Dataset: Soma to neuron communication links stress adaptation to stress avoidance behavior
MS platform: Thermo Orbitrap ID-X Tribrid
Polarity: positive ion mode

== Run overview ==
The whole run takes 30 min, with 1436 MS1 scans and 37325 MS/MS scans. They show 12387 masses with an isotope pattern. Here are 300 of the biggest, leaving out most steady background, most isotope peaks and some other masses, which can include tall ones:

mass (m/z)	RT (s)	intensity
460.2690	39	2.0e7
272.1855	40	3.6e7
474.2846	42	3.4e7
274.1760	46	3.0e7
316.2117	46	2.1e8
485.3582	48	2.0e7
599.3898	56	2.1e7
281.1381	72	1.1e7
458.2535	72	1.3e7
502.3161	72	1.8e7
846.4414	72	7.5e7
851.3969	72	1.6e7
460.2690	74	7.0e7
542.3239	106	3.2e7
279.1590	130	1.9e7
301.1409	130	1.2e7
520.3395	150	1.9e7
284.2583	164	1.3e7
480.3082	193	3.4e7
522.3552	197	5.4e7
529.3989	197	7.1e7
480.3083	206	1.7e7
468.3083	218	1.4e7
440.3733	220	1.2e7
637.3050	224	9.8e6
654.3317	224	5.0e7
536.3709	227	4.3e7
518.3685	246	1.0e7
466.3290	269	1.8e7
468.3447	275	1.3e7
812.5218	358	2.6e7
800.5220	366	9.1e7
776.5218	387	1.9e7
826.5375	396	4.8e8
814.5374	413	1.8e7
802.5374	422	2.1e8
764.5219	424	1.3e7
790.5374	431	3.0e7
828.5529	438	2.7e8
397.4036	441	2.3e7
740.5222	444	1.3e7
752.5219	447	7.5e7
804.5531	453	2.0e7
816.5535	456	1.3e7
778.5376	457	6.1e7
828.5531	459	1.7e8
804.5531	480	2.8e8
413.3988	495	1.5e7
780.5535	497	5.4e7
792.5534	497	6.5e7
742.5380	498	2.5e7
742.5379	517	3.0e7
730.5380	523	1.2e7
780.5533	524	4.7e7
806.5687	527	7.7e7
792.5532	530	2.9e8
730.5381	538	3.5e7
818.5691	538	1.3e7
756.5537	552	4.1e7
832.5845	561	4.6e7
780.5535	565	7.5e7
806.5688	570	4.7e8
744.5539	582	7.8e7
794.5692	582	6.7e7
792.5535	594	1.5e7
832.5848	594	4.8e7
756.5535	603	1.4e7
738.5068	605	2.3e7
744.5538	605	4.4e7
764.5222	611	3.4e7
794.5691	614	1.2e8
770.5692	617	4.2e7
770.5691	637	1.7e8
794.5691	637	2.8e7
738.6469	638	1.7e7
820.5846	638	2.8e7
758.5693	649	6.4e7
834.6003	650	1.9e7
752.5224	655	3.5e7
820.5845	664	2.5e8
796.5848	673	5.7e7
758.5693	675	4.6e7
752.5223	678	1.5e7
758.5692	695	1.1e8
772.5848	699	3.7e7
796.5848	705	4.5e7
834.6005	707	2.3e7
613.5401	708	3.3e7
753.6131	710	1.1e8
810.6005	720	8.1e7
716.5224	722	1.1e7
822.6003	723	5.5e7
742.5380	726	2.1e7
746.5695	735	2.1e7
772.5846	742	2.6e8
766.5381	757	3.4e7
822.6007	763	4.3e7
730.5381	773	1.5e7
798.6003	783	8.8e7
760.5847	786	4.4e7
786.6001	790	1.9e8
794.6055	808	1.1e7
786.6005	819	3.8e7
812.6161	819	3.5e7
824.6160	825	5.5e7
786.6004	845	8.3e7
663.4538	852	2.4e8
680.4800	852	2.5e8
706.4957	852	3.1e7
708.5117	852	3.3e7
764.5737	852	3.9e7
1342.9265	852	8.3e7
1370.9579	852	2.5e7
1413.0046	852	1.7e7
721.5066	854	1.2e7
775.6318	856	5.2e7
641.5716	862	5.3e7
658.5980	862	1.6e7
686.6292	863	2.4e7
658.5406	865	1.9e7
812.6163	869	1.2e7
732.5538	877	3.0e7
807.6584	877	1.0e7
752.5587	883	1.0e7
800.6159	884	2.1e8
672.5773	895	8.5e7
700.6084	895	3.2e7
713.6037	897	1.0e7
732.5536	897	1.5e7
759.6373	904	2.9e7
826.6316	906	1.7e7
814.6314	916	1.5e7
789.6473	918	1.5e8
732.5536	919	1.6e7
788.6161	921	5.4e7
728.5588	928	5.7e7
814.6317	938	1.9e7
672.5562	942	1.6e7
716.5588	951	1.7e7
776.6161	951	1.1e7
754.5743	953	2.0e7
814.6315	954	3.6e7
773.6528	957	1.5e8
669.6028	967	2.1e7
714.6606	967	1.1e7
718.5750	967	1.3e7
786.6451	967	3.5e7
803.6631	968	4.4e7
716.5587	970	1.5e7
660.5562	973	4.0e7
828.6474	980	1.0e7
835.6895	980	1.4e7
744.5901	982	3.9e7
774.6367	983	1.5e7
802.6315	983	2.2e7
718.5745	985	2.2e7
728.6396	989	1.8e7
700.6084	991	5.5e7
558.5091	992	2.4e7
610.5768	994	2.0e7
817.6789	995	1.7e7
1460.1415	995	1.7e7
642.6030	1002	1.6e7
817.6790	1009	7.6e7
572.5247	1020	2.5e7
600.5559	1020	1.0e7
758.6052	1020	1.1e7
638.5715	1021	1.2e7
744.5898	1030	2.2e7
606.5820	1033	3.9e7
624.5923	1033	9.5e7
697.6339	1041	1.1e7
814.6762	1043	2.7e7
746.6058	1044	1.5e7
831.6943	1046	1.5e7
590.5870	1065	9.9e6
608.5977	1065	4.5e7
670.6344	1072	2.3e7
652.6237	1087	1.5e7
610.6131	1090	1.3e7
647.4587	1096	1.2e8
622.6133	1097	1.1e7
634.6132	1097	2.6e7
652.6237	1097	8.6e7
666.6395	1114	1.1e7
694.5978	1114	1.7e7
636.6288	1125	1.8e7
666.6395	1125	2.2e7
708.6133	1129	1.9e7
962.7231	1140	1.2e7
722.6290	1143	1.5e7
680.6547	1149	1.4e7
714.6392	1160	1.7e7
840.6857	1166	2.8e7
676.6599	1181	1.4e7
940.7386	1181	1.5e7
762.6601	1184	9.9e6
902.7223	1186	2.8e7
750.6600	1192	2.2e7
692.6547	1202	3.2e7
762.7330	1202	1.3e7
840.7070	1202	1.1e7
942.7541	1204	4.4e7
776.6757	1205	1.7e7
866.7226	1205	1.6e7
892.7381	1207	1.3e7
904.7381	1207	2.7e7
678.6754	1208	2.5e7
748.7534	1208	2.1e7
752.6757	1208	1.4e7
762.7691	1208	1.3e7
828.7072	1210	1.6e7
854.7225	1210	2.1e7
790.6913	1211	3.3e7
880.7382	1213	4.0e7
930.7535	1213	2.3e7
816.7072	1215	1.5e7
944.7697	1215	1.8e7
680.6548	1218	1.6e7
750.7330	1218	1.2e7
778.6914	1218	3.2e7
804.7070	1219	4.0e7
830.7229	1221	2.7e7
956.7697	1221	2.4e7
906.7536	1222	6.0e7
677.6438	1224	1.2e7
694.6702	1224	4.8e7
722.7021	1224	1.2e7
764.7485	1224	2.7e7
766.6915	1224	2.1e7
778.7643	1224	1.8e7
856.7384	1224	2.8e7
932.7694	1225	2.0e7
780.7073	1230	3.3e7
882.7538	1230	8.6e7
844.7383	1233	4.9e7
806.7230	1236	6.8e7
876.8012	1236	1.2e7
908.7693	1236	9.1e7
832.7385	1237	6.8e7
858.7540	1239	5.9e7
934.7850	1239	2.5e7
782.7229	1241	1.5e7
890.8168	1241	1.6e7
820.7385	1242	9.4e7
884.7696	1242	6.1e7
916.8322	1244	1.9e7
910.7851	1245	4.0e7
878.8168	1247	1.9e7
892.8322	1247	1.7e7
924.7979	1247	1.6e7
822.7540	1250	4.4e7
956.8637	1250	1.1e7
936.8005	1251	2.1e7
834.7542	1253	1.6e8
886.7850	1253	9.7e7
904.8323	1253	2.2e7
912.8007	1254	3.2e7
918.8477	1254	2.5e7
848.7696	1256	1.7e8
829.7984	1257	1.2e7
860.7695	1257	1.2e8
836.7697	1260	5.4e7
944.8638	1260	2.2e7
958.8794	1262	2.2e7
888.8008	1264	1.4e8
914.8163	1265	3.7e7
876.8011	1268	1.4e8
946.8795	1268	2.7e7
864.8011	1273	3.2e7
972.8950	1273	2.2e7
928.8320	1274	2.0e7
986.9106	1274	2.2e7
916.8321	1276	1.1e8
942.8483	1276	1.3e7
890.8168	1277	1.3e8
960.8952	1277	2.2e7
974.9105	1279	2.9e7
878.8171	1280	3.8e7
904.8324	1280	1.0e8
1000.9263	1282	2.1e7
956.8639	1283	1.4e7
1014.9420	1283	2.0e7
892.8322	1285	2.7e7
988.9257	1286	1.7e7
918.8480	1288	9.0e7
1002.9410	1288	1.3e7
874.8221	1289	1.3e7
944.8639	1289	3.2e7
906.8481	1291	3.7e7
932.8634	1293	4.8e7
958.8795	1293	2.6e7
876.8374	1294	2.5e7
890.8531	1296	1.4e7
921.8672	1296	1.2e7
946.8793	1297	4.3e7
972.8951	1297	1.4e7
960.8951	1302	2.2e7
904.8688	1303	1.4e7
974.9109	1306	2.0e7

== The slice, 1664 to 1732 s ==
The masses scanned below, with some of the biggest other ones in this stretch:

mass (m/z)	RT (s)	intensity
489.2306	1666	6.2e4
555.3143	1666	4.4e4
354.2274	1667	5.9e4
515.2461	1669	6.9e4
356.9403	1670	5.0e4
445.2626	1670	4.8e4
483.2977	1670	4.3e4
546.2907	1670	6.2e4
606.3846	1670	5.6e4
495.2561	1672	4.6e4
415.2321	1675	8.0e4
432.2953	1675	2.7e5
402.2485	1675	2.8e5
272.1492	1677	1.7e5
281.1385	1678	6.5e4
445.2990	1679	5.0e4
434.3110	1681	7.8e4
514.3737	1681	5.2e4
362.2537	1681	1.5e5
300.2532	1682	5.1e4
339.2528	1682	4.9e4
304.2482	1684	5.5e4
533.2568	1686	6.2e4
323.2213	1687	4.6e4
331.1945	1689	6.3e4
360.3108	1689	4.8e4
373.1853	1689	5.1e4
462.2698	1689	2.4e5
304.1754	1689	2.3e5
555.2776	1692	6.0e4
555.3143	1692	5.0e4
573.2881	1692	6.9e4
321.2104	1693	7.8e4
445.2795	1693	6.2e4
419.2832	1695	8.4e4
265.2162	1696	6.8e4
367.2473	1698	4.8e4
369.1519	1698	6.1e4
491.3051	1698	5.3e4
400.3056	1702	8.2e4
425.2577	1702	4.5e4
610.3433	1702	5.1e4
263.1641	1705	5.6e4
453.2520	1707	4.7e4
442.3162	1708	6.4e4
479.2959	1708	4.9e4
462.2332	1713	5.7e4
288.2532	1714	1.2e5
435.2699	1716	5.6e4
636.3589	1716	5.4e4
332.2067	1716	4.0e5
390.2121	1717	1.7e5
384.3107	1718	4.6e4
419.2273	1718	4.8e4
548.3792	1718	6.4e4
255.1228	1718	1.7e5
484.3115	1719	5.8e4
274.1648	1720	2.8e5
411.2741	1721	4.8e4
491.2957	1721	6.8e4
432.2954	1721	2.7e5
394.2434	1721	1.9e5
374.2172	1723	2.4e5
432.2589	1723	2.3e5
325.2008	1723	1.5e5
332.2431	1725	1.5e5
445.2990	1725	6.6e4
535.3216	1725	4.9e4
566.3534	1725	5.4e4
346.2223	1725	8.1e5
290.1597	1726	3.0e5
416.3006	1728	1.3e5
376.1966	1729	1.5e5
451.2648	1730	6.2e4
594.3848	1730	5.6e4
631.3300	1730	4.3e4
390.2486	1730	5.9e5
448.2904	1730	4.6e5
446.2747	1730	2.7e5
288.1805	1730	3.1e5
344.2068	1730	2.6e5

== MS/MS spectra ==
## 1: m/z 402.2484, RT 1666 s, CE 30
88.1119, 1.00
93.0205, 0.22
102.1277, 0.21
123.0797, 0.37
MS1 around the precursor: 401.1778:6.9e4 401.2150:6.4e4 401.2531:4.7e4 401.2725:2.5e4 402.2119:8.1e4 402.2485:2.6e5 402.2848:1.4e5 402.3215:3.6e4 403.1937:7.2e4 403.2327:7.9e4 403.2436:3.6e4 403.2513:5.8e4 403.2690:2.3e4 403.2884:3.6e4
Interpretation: Tentative composition C20H36NO7+. This scan alone may not settle the call. (p = 0.71).
Fragment ions:
- 88.1119 C5H14N+
- 93.0205 C5H3NO+•
- 102.1277 C6H16N+
- 123.0797 C8H11O+

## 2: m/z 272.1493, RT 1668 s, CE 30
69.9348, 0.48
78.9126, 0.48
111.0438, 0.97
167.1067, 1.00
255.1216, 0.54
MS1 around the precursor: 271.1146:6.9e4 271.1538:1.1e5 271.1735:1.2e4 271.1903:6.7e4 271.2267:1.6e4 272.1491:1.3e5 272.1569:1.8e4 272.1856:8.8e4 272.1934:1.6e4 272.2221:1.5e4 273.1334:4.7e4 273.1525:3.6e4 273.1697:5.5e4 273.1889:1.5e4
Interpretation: Tentative composition C13H22NO5+. (p = 0.90) The spectrum may be mixed.
Fragment ions:
- 111.0438 C6H7O2+
- 167.1067 C10H15O2+
- 255.1216 C13H19O5+

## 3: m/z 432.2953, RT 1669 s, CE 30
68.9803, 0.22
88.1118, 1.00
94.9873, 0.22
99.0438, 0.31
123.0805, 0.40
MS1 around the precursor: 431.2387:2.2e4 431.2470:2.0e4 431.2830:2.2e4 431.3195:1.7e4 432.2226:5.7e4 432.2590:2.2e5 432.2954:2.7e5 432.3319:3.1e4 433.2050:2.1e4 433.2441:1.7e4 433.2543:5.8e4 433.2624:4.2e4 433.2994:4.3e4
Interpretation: Tentative composition C22H42NO7+. This scan alone may not settle the call. (p = 0.90) The spectrum may be mixed.
Fragment ions:
- 88.1118 C5H14N+
- 99.0438 C5H7O2+
- 123.0805 C8H11O+

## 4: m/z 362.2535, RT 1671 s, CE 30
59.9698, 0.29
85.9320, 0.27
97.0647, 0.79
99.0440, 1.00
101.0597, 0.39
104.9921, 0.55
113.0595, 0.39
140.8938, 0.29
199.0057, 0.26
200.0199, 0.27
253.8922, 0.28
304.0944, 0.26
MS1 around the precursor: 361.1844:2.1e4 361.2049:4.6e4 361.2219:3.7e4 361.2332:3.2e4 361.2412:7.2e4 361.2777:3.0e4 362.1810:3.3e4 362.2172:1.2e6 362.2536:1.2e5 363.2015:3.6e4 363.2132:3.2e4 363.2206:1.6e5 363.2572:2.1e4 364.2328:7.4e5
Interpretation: Composition C18H36NO6+; not identified further. This scan alone may not settle the call. (p = 0.91) The spectrum may be mixed.
Fragment ions:
- 97.0647 C6H9O+
- 99.0440 C5H7O2+
- 101.0597 C5H9O2+
- 113.0595 C6H9O2+

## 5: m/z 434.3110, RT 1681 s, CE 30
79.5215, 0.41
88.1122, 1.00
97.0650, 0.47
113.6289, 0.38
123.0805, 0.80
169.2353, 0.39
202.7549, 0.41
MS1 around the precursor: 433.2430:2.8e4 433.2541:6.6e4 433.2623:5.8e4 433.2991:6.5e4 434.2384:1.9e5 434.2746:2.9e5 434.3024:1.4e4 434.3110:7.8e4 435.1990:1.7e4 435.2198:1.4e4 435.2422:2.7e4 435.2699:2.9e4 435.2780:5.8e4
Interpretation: Tentative composition C22H44NO7+. Another ion of the same compound would help confirm this. (p = 0.79) The spectrum may be mixed.
Fragment ions:
- 88.1122 C5H14N+
- 97.0650 C6H9O+
- 123.0805 C8H11O+

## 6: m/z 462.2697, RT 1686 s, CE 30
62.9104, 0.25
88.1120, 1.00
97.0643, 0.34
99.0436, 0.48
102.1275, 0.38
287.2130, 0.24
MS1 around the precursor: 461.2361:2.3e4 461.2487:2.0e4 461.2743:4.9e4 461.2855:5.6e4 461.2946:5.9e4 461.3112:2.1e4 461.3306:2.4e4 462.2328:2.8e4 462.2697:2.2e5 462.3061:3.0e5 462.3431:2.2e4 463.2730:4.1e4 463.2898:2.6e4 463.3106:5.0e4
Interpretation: Low-mass fragments fit 102.1275 C6H16N+, 99.0436 C5H7O2+, 97.0643 C6H9O+, 88.1120 C5H14N+. No confident formula. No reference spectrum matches. The spectrum may be mixed.

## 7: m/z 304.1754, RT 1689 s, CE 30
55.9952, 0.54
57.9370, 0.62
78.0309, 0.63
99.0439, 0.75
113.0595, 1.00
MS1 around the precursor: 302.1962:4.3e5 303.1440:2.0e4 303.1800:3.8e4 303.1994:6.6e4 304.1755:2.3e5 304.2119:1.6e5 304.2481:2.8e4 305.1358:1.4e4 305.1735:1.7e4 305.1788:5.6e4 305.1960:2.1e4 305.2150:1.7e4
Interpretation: Tentative composition C14H26NO6+. (p = 0.73) Likely class: Carboxylic acids and derivatives. The spectrum may be mixed.
Chance of each structure for C14H22O6 [M+NH4]+:
- C=C(C)C(=O)OCCOCCOCCOC(=O)C(=C)C: 0.48
- not listed: 0.52
Fragment ions:
- 99.0439 C5H7O2+
- 113.0595 C6H9O2+

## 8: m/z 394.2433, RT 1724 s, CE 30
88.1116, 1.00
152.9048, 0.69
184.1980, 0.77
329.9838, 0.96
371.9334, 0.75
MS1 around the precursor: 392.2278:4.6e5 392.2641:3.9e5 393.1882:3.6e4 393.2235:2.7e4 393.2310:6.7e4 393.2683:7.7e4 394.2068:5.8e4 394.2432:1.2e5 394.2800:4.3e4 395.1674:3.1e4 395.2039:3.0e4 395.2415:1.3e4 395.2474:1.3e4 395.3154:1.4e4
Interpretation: Tentative composition C18H36NO8+. Another ion of the same compound would help confirm this. Some main peaks are unassigned, so the spectrum may be mixed.

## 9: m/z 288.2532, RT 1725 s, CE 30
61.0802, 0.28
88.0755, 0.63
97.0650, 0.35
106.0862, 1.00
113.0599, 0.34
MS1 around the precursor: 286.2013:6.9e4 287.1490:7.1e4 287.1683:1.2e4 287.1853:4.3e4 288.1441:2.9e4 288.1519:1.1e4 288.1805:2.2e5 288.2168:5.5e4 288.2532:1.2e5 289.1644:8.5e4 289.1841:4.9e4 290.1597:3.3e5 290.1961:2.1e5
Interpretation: Tentatively Lauryl diethanolamide, CCCCCCCCCCCC(=O)N(CCO)CCO or a related isomer (C16H33NO3, [M+H]+). (p = 0.54) The spectrum may be mixed.
Chance of each structure for C16H33NO3 [M+H]+:
- Lauryl diethanolamide, CCCCCCCCCCCC(=O)N(CCO)CCO: 0.32
- not listed: 0.68
Fragment ions:
- 88.0755 C4H10NO+
- 97.0650 C6H9O+
- 106.0862 C4H12NO2+
- 113.0599 C6H9O2+

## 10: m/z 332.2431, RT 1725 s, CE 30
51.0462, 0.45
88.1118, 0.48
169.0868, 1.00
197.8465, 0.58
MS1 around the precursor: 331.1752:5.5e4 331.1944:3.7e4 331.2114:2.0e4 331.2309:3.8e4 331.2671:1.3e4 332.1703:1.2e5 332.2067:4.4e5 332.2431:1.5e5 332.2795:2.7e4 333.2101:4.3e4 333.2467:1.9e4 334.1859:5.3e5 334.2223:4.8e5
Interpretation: Tentative composition C17H34NO5+. This scan alone may not settle the call. The spectrum may be mixed.

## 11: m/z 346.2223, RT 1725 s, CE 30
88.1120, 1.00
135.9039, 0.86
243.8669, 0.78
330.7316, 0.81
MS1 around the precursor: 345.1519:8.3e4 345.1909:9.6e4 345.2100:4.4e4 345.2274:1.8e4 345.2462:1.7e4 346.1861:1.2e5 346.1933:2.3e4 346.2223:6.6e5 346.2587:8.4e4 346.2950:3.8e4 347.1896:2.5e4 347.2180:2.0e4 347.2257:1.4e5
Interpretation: Tentative composition C17H32NO6+. This scan alone may not settle the call. Some main peaks are unassigned, so the spectrum may be mixed.

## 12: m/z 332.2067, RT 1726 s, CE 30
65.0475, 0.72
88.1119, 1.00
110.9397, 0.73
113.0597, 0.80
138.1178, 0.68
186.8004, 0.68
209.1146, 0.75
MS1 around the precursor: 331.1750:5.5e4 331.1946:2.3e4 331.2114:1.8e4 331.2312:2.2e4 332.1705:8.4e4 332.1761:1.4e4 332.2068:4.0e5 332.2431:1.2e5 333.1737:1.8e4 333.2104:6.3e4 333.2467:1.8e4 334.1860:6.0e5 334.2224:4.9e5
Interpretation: Tentative composition C16H30NO6+. This scan alone may not settle the call. Some main peaks are unassigned, so the spectrum may be mixed.

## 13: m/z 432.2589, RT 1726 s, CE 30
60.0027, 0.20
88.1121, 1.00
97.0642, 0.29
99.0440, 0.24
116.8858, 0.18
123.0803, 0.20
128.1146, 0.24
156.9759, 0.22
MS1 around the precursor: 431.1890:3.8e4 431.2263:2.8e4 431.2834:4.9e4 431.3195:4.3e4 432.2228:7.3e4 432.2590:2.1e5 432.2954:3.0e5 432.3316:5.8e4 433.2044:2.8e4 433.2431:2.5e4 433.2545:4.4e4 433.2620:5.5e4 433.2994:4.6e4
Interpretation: Tentative composition C21H38NO8+. This scan alone may not settle the call. (p = 0.83) The spectrum may be mixed.
Fragment ions:
- 88.1121 C5H14N+
- 97.0642 C6H9O+
- 99.0440 C5H7O2+
- 123.0803 C8H11O+

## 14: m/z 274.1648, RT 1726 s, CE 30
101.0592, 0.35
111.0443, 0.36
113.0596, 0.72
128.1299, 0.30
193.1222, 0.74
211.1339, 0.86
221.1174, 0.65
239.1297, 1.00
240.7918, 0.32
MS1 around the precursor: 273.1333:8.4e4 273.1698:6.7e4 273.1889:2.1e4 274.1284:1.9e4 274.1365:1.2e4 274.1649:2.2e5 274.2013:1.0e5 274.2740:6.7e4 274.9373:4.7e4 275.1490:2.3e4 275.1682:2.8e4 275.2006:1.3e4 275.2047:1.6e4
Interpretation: Ion C13H24NO5+, likely [M+NH4]+ of C13H20O5; structure open. (p = 0.98) The spectrum may be mixed.
Fragment ions:
- 101.0592 C5H9O2+
- 111.0443 C6H7O2+
- 113.0596 C6H9O2+
- 193.1222 C12H17O2+
- 221.1174 C13H17O3+

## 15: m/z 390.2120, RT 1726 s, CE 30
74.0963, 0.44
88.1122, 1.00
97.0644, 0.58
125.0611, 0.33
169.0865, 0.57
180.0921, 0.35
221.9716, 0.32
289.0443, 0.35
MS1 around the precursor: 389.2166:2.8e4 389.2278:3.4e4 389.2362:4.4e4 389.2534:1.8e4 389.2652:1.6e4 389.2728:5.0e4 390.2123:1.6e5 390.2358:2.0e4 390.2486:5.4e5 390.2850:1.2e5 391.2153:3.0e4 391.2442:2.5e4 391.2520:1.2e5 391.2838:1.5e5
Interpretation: Tentative composition C18H32NO8+. (p = 0.62) The spectrum may be mixed.
Fragment ions:
- 97.0644 C6H9O+
- 169.0865 C9H13O3+
- 180.0921 C14H12+•

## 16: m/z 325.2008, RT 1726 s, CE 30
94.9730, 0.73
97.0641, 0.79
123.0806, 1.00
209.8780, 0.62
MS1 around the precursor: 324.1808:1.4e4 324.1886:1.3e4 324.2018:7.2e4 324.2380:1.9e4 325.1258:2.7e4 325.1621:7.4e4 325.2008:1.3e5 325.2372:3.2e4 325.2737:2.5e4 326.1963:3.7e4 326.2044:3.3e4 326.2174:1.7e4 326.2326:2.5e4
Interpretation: Composition C18H29O5+; not identified further. This scan alone may not settle the call. (p = 0.94) The spectrum may be mixed.
Chance of each structure for C18H28O5 [M+H]+:
- CC(C)CC1C(=O)OC2OC3(C)CCC4C(C)CCC1C24OO3: 0.33
- C=C(C)OC1OC2OC3(C)CCC4C(C)CCC(C1C)C24OO3: 0.05
- CC(C)C1C(=O)OC2OC3(C)CCC4C(C)CCC1(C)C24OO3: 0.03
- not listed: 0.59
Fragment ions:
- 97.0641 C6H9O+
- 123.0806 C8H11O+

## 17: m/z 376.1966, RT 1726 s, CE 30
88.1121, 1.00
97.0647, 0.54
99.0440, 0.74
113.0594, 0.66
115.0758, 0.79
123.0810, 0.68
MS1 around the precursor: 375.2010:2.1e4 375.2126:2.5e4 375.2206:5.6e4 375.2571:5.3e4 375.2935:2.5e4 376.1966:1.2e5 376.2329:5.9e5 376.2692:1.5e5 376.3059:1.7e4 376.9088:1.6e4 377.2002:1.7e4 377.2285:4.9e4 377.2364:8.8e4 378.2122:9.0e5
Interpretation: Tentative composition C17H30NO8+. (p = 0.85) The spectrum may be mixed.
Fragment ions:
- 97.0647 C6H9O+
- 99.0440 C5H7O2+
- 113.0594 C6H9O2+
- 115.0758 C6H11O2+
- 123.0810 C8H11O+

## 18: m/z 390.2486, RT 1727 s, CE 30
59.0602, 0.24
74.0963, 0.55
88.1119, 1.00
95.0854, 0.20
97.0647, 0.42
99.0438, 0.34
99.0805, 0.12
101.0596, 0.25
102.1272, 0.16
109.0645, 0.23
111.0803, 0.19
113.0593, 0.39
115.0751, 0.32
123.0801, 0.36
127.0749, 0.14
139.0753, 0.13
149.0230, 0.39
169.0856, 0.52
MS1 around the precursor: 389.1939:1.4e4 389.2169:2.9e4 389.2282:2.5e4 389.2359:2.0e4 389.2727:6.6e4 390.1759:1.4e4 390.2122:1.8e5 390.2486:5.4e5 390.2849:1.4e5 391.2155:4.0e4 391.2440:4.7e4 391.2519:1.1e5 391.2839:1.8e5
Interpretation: Tentative composition C19H36NO7+. This scan alone may not settle the call. (p = 0.77).
Fragment ions:
- 74.0963 C4H12N+
- 88.1119 C5H14N+
- 95.0854 C7H11+
- 97.0647 C6H9O+
- 99.0438 C5H7O2+
- 99.0805 C6H11O+
- 101.0596 C5H9O2+
- 102.1272 C6H16N+
- 109.0645 C7H9O+
- 111.0803 C7H11O+
- 113.0593 C6H9O2+
- 115.0751 C6H11O2+
- 123.0801 C8H11O+
- 127.0749 C7H11O2+
- 139.0753 C8H11O2+
- 149.0230 C8H5O3+
- 169.0856 C9H13O3+

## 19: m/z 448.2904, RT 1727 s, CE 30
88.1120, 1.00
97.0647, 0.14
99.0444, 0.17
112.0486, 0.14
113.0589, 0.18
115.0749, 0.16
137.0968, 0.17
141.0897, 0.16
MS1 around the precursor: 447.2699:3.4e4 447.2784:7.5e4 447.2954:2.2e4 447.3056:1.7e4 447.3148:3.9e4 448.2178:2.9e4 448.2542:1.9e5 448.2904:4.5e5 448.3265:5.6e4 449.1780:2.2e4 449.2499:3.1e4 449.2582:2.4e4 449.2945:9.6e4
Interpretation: Tentative composition C22H42NO8+. (p = 0.51).
Fragment ions:
- 88.1120 C5H14N+
- 97.0647 C6H9O+
- 99.0444 C5H7O2+
- 113.0589 C6H9O2+
- 115.0749 C6H11O2+
- 137.0968 C9H13O+

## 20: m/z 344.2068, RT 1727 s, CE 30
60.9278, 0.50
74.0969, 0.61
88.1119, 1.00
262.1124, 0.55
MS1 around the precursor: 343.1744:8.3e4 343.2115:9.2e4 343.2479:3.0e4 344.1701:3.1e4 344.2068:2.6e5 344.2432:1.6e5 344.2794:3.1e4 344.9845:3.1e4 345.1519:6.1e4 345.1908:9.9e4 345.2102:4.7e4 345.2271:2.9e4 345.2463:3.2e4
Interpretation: Tentative composition C17H30NO6+. Another ion of the same compound would help confirm this. (p = 0.80) The spectrum may be mixed.
Fragment ions:
- 74.0969 C4H12N+
- 88.1119 C5H14N+

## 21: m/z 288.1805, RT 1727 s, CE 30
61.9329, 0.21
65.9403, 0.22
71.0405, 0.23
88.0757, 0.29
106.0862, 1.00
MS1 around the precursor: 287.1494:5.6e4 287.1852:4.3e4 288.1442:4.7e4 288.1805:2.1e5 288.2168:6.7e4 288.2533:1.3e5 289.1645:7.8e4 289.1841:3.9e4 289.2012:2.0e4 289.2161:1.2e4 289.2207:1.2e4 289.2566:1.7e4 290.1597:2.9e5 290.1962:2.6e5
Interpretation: Tentative composition C14H26NO5+. (p = 0.85) The spectrum may be mixed.
Fragment ions:
- 88.0757 C4H10NO+
- 106.0862 C4H12NO2+

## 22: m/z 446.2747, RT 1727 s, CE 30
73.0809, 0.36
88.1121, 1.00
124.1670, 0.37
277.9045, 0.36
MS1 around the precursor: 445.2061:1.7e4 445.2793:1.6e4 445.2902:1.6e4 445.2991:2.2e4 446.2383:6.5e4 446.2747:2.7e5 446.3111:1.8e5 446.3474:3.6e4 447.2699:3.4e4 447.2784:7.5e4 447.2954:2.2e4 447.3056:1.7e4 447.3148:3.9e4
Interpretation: Tentative composition C22H40NO8+. This scan alone may not settle the call. Some main peaks are unassigned, so the spectrum may be mixed. The spectrum may be mixed.

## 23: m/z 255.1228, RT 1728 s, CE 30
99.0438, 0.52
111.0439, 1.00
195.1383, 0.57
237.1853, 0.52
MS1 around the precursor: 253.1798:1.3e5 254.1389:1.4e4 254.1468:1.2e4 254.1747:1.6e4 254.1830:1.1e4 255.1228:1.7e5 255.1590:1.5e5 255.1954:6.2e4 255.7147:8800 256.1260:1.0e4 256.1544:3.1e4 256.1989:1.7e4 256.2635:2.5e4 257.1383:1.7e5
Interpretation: Tentative composition C13H19O5+. This scan alone may not settle the call. (p = 0.83) The spectrum may be mixed.
Fragment ions:
- 99.0438 C5H7O2+
- 111.0439 C6H7O2+

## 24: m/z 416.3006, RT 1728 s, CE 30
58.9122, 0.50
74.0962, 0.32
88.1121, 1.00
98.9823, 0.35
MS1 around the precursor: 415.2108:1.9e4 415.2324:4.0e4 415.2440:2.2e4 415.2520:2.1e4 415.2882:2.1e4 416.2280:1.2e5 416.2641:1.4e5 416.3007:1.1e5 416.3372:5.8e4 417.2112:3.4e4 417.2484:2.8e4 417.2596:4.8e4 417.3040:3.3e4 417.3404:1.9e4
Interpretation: Tentative composition C22H42NO6+. This scan alone may not settle the call. (p = 0.73) The spectrum may be mixed.
Fragment ions:
- 74.0962 C4H12N+
- 88.1121 C5H14N+

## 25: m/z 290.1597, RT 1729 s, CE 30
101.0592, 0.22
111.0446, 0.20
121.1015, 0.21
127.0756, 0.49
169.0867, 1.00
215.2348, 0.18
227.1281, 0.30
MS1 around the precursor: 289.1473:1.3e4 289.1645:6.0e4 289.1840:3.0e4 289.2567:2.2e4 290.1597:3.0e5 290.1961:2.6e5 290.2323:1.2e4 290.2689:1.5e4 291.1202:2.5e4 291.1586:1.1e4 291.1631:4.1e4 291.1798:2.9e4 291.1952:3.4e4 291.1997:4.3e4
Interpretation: Composition C13H24NO6+; not identified further. (p = 0.95).
Fragment ions:
- 101.0592 C5H9O2+
- 111.0446 C6H7O2+
- 121.1015 C9H13+
- 127.0756 C7H11O2+
- 227.1281 C12H19O4+

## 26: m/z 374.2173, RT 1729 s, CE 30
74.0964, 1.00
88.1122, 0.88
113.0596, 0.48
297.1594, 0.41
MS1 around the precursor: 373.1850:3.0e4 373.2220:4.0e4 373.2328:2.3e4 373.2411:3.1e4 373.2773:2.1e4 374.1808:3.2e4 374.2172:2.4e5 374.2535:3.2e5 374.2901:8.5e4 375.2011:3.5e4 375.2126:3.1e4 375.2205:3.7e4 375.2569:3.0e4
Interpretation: Tentative composition C18H32NO7+. This scan alone may not settle the call. (p = 0.78) The spectrum may be mixed.
Fragment ions:
- 74.0964 C4H12N+
- 88.1122 C5H14N+
- 113.0596 C6H9O2+

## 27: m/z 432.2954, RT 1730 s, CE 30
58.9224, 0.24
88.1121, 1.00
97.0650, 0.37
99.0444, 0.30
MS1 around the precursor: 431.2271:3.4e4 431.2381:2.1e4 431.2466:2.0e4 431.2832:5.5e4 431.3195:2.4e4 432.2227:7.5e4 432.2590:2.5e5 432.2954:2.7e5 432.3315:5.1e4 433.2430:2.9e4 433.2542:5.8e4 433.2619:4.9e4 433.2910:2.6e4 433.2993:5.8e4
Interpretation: Tentative composition C22H42NO7+. (p = 0.54) The spectrum may be mixed.
Fragment ions:
- 88.1121 C5H14N+
- 97.0650 C6H9O+
- 99.0444 C5H7O2+

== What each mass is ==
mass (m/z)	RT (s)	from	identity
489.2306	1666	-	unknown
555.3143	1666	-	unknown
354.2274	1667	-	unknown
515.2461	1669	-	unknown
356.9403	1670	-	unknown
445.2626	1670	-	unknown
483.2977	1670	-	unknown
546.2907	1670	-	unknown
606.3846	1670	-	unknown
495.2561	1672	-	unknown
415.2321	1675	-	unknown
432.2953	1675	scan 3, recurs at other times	tentatively C22H42NO7+ (the spectrum may be mixed) (perhaps background, or a peak's tail)
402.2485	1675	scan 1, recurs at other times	tentatively C20H36NO7+ (perhaps background, or a peak's tail)
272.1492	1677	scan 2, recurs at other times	tentatively C13H22NO5+ (the spectrum may be mixed) (perhaps background, or a peak's tail)
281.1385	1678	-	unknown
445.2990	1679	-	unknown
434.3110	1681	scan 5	tentatively C22H44NO7+ (the spectrum may be mixed)
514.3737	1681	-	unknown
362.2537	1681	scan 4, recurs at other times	probably C18H36NO6+ (the spectrum may be mixed) (perhaps background, or a peak's tail)
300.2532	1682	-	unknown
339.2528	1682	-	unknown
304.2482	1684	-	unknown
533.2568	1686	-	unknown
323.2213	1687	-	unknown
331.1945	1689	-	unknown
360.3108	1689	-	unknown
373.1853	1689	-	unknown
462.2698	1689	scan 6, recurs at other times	unknown (perhaps background, or a peak's tail)
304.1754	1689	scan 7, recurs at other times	tentatively C14H26NO6+ (the spectrum may be mixed) (perhaps background, or a peak's tail)
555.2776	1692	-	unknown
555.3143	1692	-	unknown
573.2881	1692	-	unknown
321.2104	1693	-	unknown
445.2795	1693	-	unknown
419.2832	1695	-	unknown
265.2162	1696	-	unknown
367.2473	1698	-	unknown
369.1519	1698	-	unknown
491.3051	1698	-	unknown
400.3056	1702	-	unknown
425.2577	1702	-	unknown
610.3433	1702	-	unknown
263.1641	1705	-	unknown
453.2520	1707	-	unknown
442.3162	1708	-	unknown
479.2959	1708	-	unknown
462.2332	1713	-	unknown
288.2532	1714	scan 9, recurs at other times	tentatively Lauryl diethanolamide or an isomer, C16H33NO3 [M+H]+ (the spectrum may be mixed), usually a lab contaminant (perhaps background, or a peak's tail)
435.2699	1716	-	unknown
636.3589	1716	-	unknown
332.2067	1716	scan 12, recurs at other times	tentatively C16H30NO6+ (the spectrum may be mixed) (perhaps background, or a peak's tail)
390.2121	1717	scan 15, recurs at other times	tentatively C18H32NO8+ (the spectrum may be mixed) (perhaps background, or a peak's tail)
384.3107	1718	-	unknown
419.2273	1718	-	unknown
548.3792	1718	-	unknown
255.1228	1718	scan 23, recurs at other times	tentatively C13H19O5+ (the spectrum may be mixed) (perhaps background, or a peak's tail)
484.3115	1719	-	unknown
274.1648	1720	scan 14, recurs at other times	probably C13H20O5 [M+NH4]+ (the spectrum may be mixed) (perhaps background, or a peak's tail)
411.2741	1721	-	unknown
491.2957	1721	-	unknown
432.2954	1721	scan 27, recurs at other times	tentatively C22H42NO7+ (the spectrum may be mixed) (perhaps background, or a peak's tail)
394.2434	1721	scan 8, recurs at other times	tentatively C18H36NO8+ (the spectrum may be mixed) (perhaps background, or a peak's tail)
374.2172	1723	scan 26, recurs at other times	tentatively C18H32NO7+ (the spectrum may be mixed) (perhaps background, or a peak's tail)
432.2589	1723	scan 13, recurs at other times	tentatively C21H38NO8+ (the spectrum may be mixed) (perhaps background, or a peak's tail)
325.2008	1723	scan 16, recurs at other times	probably C18H29O5+ (the spectrum may be mixed) (perhaps background, or a peak's tail)
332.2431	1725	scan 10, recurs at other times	tentatively C17H34NO5+ (the spectrum may be mixed) (perhaps background, or a peak's tail)
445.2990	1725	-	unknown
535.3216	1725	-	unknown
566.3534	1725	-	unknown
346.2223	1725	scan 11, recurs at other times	tentatively C17H32NO6+ (the spectrum may be mixed) (perhaps background, or a peak's tail)
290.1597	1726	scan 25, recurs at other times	C13H24NO6+ (perhaps background, or a peak's tail)
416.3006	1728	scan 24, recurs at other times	tentatively C22H42NO6+ (the spectrum may be mixed) (perhaps background, or a peak's tail)
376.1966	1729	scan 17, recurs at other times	tentatively C17H30NO8+ (the spectrum may be mixed) (perhaps background, or a peak's tail)
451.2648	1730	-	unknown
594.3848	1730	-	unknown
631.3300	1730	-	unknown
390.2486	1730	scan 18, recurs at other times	tentatively C19H36NO7+ (perhaps background, or a peak's tail)
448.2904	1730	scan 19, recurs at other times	tentatively C22H42NO8+ (perhaps background, or a peak's tail)
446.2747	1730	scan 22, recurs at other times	tentatively C22H40NO8+ (the spectrum may be mixed) (perhaps background, or a peak's tail)
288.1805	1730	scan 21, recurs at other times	tentatively C14H26NO5+ (the spectrum may be mixed) (perhaps background, or a peak's tail)
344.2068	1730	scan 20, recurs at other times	tentatively C17H30NO6+ (the spectrum may be mixed) (perhaps background, or a peak's tail)